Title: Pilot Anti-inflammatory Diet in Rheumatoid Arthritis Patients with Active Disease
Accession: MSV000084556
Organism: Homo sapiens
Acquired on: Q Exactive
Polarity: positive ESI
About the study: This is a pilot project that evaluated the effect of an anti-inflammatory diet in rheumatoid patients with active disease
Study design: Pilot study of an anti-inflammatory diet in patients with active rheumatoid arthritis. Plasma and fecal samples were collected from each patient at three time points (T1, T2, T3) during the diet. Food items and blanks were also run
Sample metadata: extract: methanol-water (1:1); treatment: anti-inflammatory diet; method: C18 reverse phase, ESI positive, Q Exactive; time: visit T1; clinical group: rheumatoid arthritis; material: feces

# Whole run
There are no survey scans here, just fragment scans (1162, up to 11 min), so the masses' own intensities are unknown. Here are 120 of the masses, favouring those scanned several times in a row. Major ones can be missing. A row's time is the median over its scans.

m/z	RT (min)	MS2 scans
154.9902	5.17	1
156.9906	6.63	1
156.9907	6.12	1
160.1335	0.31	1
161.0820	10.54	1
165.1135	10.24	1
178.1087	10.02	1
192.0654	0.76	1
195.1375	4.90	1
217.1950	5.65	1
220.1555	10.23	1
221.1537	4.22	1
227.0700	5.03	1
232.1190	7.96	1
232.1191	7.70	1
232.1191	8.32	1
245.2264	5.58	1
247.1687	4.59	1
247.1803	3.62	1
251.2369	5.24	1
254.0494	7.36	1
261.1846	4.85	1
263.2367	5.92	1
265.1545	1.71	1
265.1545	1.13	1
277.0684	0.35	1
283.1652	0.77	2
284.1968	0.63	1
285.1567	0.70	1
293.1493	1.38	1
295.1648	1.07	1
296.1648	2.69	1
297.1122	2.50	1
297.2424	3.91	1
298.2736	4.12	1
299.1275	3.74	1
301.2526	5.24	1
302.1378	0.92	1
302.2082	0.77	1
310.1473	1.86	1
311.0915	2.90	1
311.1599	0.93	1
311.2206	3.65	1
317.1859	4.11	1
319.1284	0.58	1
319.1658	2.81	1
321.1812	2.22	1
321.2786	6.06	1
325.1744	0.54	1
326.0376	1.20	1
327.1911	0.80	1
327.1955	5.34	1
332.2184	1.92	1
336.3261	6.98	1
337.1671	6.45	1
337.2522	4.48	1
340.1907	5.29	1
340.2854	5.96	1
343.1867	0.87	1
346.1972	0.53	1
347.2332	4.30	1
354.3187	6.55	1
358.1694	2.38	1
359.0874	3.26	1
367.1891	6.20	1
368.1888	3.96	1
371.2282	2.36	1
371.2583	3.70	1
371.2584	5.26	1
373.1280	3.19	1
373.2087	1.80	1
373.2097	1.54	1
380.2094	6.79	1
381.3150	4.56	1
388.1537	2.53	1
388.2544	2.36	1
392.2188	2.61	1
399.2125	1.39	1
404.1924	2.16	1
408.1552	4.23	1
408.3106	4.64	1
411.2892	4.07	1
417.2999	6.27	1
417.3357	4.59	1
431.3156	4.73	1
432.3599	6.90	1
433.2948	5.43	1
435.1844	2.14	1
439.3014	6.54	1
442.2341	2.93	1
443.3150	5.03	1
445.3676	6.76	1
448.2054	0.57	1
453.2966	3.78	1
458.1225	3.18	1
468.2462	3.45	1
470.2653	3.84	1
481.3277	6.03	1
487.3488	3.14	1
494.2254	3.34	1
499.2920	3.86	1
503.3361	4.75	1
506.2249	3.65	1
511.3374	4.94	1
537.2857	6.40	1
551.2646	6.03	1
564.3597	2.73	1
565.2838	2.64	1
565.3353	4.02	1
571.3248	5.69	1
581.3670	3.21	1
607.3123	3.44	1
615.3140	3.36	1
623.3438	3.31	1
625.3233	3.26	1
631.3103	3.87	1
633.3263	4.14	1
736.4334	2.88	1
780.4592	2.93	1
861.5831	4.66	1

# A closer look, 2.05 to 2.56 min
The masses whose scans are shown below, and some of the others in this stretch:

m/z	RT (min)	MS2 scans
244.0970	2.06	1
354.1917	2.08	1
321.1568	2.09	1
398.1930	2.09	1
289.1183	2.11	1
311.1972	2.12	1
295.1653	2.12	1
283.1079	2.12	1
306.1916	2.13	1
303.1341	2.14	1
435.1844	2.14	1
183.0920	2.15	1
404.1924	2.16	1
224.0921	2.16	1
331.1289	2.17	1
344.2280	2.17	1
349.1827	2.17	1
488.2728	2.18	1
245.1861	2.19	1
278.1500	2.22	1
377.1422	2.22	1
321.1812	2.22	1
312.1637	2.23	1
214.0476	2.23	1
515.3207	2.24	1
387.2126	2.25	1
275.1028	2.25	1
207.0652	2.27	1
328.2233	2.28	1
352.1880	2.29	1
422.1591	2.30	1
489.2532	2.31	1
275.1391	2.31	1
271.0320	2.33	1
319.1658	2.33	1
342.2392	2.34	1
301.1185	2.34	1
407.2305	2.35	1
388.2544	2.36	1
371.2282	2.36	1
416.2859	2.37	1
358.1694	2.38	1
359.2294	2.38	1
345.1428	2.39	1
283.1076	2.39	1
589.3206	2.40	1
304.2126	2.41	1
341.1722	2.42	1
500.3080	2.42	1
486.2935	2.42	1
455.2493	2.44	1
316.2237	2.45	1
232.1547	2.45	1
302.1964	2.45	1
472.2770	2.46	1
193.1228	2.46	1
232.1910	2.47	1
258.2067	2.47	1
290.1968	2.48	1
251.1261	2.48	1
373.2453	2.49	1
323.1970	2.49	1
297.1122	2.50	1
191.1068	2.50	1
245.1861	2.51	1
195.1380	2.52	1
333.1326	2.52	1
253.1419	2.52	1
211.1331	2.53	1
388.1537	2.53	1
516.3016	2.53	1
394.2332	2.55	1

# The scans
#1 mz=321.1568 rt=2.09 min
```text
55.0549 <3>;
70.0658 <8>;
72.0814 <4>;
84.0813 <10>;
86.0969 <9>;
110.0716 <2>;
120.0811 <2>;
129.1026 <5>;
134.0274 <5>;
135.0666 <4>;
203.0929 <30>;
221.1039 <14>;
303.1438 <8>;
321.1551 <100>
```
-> Fragments with one fitting formula: 129.1026 C6H13N2O+, 86.0969 C5H12N+, 84.0813 C5H10N+, 72.0814 C4H10N+, 70.0658 C4H8N+.

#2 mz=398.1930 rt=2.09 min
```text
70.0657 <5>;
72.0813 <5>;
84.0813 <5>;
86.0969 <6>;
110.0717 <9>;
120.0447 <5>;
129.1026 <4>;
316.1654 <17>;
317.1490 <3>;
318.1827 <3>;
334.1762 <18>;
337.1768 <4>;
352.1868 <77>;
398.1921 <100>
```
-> Ion formula probably C18H28N3O7+. Estimated probability 0.64.

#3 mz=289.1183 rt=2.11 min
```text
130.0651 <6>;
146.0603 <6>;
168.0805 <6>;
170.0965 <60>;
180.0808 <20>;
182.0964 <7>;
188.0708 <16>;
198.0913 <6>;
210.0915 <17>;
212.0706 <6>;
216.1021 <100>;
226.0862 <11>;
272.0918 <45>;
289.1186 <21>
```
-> Precursor loses NH3 to 272.0918. Tentatively O=C(O)CCC1NC(C(=O)O)Cc2c1[nH]c1ccccc21 (C15H16N2O4, [M+H]+). Estimated probability 0.59.
Structure candidates for C15H16N2O4 [M+H]+, most likely first: O=C(O)CCC1NC(C(=O)O)Cc2c1[nH]c1ccccc21, p=0.59 | O=C(O)CCC1(C(=O)O)NCCc2c1[nH]c1ccccc21, p=0.04 | none of these, p=0.37

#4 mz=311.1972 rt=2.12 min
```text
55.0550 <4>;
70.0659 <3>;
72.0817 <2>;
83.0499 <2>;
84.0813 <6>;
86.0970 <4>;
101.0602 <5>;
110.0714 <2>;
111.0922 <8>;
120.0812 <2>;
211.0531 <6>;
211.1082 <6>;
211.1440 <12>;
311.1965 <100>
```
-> Ion formula probably C16H27N2O4+. This spectrum alone may not be enough to confirm it. Estimated probability 0.52.

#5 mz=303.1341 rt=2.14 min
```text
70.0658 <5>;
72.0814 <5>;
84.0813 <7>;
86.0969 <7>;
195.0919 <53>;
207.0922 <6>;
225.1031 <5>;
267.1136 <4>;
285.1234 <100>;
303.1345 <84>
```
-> Precursor loses H2O to 285.1234. Tentatively Aspergillspin B, OCC(O)C(O)CC(O)c1nccc2c1[nH]c1ccccc12 (C16H18N2O4, [M+H]+). Estimated probability 0.52.
Structure candidates for C16H18N2O4 [M+H]+, most likely first: Aspergillspin B, OCC(O)C(O)CC(O)c1nccc2c1[nH]c1ccccc12, p=0.52 | none of these, p=0.48

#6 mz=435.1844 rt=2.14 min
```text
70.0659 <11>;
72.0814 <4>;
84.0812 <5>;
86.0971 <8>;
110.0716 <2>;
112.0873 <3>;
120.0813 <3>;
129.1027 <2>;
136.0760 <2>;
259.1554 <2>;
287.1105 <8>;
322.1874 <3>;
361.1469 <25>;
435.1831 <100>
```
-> Fragments with one fitting formula: 120.0813 C8H10N+, 112.0873 C5H10N3+, 86.0971 C5H12N+, 84.0812 C5H10N+, 72.0814 C4H10N+.

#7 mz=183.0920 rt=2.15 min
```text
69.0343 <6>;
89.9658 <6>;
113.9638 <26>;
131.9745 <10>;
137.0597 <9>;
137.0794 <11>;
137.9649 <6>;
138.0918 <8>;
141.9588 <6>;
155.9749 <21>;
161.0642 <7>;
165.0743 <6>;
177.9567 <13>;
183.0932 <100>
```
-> Ion formula probably C12H11N2+. May be an in-source fragment.

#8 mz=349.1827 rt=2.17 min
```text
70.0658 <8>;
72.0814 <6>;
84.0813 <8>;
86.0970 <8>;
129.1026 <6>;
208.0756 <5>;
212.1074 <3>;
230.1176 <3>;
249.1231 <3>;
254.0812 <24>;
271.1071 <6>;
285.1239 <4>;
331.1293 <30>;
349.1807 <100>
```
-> Fragments with one fitting formula: 129.1026 C6H13N2O+, 86.0970 C5H12N+, 84.0813 C5H10N+, 72.0814 C4H10N+.

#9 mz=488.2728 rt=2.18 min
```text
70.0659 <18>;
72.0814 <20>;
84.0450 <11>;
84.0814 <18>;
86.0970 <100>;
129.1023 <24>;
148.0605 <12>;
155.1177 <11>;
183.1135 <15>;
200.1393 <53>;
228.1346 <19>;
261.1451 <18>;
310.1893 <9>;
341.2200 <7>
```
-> C21H38N5O8+; most likely C21H37N5O8 as [M+H]+. No structure assigned. Estimated probability 0.76.

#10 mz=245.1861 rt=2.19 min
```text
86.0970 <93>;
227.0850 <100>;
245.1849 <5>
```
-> The ion is C12H25N2O3+.

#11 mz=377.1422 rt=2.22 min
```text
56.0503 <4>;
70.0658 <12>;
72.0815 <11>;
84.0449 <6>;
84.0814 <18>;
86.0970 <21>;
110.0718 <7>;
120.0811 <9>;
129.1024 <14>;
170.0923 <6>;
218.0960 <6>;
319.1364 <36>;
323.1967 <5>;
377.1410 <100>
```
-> Ion formula probably C19H22NO7+. What was isolated is the M+1 isotope of that ion. Estimated probability 0.72.

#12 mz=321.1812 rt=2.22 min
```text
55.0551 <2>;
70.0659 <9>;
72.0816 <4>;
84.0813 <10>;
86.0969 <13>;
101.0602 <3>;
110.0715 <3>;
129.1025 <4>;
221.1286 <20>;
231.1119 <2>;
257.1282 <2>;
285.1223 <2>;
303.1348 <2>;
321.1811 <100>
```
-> Ion formula probably C17H25N2O4+. Another ion of the same compound would help confirm this. Estimated probability 0.76.

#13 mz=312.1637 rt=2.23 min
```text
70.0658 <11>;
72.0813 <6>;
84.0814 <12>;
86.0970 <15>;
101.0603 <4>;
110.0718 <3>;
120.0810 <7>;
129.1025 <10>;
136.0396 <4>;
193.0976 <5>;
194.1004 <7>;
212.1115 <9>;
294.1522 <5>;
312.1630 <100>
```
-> Fragments with one fitting formula: 129.1025 C6H13N2O+, 120.0810 C8H10N+, 86.0970 C5H12N+, 84.0814 C5H10N+, 72.0813 C4H10N+. Tentative formulas, best first: C16H26NO3S+ 0.11.

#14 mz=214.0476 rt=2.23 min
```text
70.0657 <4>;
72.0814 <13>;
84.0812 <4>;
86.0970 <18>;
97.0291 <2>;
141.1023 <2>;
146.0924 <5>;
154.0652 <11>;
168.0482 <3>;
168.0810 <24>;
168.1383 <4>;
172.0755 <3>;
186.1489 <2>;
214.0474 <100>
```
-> Ion formula probably C10H9NNaO3+. Another ion of the same compound would help confirm this.

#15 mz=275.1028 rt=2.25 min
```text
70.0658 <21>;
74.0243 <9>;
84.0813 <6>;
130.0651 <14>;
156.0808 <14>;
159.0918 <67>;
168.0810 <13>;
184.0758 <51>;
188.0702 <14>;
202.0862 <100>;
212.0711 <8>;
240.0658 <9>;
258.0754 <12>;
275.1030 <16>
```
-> Formula only (level 4): C14H14N2O4, [M+H]+.

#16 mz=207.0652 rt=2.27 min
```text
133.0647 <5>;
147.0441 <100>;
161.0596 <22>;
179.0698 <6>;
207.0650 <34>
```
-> Assigned ions: 179.0698 C10H11O3+, 161.0596 C10H9O2+, 147.0441 C9H7O2+, 133.0647 C9H9O+. The ion is C11H11O4+. Estimated probability 1.00.
Structure candidates for C11H10O4 [M+H]+, most likely first: Cinnamic acid, p-hydroxy-, acetate, CC(=O)Oc1ccc(C=CC(=O)O)cc1, p=0.13 | acetyl (E)-3-(4-hydroxyphenyl)prop-2-enoate, CC(=O)OC(=O)C=Cc1ccc(O)cc1, p=0.03 | none of these, p=0.84

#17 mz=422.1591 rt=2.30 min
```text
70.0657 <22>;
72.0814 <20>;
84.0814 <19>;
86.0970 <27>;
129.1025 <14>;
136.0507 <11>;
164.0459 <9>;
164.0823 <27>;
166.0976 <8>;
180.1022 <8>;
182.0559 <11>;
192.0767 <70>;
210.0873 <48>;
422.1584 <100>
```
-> Fragments with one fitting formula: 129.1025 C6H13N2O+, 86.0970 C5H12N+, 84.0814 C5H10N+, 72.0814 C4H10N+, 70.0657 C4H8N+. Tentative formulas, best first: C16H28N3O8S+ 0.38.

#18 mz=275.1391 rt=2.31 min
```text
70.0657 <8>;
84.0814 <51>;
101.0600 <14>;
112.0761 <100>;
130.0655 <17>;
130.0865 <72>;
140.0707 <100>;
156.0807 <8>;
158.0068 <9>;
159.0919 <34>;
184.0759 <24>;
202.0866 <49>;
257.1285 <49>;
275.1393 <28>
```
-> Assigned ions: 140.0707 C7H10NO2+, 130.0865 C6H12NO2+, 112.0761 C6H10NO+. The ion is C15H19N2O3+. Estimated probability 0.98.

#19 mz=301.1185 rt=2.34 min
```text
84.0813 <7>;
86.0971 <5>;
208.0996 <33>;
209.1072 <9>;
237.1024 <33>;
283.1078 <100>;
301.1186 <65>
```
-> The ion is C16H17N2O4+. Estimated probability 1.00.

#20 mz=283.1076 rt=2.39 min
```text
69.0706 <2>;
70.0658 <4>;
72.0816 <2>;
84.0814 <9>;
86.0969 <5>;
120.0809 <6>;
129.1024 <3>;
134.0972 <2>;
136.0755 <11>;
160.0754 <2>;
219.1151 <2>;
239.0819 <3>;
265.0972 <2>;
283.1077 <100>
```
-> The ion is C16H15N2O3+. Estimated probability 0.97.

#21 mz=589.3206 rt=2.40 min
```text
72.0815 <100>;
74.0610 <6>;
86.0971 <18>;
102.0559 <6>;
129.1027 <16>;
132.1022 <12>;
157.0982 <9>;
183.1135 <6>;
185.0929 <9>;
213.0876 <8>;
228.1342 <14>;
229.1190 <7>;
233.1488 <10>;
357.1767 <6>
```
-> Fragments with one fitting formula: 132.1022 C6H14NO2+, 129.1027 C6H13N2O+, 86.0971 C5H12N+, 72.0815 C4H10N+.

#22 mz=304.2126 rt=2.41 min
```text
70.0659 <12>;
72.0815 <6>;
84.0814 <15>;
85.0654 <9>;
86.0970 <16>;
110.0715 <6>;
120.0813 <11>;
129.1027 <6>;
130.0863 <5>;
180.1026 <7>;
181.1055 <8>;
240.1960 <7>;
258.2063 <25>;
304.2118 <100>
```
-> Precursor loses CH2O2 + H2O to 240.1960. Ion formula probably C15H30NO5+. A better scan would help confirm this. Estimated probability 0.67.

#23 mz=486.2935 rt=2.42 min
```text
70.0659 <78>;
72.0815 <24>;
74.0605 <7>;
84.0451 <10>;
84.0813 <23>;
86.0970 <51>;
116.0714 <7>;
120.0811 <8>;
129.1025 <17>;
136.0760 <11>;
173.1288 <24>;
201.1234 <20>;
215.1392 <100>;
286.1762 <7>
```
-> C22H40N5O7+; most likely C22H39N5O7 as [M+H]+. No structure assigned. Estimated probability 0.90.

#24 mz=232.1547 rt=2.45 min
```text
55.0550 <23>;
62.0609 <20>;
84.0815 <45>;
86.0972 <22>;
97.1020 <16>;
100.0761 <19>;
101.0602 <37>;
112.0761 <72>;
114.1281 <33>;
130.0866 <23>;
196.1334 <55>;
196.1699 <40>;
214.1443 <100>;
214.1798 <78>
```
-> The ion is C11H22NO4+. Estimated probability 1.00.

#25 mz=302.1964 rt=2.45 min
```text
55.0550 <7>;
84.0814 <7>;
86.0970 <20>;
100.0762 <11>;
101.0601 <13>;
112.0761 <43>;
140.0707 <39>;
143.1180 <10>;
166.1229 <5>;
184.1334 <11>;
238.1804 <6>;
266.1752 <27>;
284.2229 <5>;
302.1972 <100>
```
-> Peaks explained: 266.1752 C15H24NO3+, 140.0707 C7H10NO2+, 112.0761 C6H10NO+, 101.0601 C5H9O2+, 100.0762 C5H10NO+, 86.0970 C5H12N+. C15H28NO5+; most likely C15H27NO5 as [M+H]+. No structure assigned. Estimated probability 0.89.

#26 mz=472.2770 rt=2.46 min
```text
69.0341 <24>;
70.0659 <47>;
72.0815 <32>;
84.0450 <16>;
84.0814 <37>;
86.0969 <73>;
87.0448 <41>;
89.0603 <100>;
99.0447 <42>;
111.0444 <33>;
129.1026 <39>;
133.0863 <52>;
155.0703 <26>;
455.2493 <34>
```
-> The ion is C20H42NO11+. Estimated probability 0.97.

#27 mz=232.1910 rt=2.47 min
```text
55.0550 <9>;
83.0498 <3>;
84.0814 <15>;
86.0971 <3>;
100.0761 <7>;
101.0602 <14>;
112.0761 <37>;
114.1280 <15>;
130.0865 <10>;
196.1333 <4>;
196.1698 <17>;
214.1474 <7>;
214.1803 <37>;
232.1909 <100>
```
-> Assigned ions: 214.1803 C12H24NO2+, 196.1698 C12H22NO+, 112.0761 C6H10NO+, 84.0814 C5H10N+. C12H26NO3+; most likely C12H25NO3 as [M+H]+. No structure assigned. Estimated probability 0.98.

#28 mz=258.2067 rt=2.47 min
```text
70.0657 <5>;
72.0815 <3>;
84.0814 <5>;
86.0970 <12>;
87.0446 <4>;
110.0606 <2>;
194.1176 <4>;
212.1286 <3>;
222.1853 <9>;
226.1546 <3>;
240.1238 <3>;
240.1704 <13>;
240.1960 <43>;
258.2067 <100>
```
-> Fragments: 240.1960 C14H26NO2+, 86.0970 C5H12N+. The ion is C14H28NO3+. Estimated probability 1.00.
Structure candidates for C14H27NO3 [M+H]+, most likely first: CC1NC(CCCCCCCC(=O)O)CCC1O, p=0.12 | none of these, p=0.88

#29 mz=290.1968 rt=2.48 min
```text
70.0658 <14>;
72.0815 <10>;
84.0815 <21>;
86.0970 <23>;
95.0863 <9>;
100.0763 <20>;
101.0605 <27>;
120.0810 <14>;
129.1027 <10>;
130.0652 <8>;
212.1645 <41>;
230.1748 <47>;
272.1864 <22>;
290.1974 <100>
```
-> C14H28NO5+; most likely C14H27NO5 as [M+H]+. No structure assigned. Estimated probability 0.91.

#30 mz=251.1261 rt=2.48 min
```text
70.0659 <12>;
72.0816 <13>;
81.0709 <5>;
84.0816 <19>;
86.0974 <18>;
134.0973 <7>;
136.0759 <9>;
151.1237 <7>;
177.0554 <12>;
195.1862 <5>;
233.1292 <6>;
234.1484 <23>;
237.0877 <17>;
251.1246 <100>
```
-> Not annotated.

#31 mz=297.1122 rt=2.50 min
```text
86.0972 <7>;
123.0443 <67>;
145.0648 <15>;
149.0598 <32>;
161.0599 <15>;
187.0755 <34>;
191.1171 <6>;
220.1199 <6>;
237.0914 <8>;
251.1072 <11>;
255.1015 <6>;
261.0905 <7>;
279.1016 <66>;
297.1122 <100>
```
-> The ion is C18H17O4+. Estimated probability 1.00.

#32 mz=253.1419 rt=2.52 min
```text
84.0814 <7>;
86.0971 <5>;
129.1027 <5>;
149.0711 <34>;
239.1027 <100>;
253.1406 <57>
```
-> Fragments with one fitting formula: 86.0971 C5H12N+, 84.0814 C5H10N+.

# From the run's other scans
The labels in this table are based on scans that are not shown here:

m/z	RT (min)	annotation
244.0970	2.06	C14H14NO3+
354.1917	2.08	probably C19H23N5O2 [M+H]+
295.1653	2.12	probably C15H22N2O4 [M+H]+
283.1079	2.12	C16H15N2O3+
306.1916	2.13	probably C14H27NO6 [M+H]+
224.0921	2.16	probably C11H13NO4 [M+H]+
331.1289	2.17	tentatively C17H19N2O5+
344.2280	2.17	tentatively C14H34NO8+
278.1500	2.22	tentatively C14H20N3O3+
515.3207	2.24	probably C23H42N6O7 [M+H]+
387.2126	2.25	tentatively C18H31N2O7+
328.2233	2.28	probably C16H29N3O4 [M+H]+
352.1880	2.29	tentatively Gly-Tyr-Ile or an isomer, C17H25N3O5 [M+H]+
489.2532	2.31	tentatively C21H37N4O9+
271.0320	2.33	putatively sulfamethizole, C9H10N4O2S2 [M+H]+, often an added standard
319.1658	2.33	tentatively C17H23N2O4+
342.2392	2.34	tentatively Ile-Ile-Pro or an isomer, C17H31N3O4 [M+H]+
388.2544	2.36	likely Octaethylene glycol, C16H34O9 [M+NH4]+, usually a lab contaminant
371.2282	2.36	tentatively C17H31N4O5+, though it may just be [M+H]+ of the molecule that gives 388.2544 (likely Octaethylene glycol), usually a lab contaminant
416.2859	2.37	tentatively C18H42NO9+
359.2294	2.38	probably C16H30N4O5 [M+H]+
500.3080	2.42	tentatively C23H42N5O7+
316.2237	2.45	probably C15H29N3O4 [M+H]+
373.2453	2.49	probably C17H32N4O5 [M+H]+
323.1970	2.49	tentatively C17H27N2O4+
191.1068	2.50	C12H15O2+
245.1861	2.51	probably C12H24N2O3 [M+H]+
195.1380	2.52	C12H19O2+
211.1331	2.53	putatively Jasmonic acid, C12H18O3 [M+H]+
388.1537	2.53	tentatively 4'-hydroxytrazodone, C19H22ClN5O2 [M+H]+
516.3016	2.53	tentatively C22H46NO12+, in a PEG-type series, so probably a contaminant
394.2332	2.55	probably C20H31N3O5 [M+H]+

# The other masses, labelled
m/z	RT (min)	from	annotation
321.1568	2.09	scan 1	unlabelled
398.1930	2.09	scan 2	tentatively C18H28N3O7+
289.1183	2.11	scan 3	tentatively O=C(O)CCC1NC(C(=O)O)Cc2c1[nH]c1ccccc21, C15H16N2O4 [M+H]+
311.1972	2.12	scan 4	tentatively C16H27N2O4+
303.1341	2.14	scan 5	tentatively Aspergillspin B, C16H18N2O4 [M+H]+
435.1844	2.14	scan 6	unlabelled
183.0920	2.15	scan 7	tentatively C12H11N2+
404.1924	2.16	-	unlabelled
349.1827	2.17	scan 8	unlabelled
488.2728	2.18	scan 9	probably C21H37N5O8 [M+H]+
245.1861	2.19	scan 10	probably C12H25N2O3+
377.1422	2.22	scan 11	perhaps an isotope peak of C19H22NO7+
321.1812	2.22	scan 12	tentatively C17H25N2O4+
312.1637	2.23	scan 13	unlabelled
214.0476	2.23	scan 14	tentatively C10H9NNaO3+
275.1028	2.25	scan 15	probably C14H14N2O4 [M+H]+
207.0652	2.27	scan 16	C11H11O4+
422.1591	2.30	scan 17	unlabelled
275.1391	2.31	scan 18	C15H19N2O3+
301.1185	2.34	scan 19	C16H17N2O4+
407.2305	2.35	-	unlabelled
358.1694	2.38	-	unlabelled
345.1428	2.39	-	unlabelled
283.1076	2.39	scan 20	C16H15N2O3+
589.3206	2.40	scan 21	unlabelled
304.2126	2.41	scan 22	tentatively C15H30NO5+
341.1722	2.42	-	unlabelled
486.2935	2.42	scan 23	probably C22H39N5O7 [M+H]+
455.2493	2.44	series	probably an ethoxylated polymer, one of a series 44.026 Da apart in neutral mass
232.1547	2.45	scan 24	C11H22NO4+
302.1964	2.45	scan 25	probably C15H27NO5 [M+H]+
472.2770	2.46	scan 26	C20H42NO11+, in a PEG-type series, so probably a contaminant
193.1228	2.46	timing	probably [M+H-H2O]+ of the molecule that gives 211.1331 (putatively Jasmonic acid)
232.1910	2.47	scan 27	probably C12H25NO3 [M+H]+
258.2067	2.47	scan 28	C14H28NO3+
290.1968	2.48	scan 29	probably C14H27NO5 [M+H]+
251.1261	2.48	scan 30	unlabelled
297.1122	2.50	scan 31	C18H17O4+
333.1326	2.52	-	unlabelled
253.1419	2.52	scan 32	unlabelled

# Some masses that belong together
- At 2.53 min, 2 masses probably come from one molecule, putatively Jasmonic acid (C12H18O3): 211.1331 [M+H]+ and 193.1228 [M+H-H2O]+.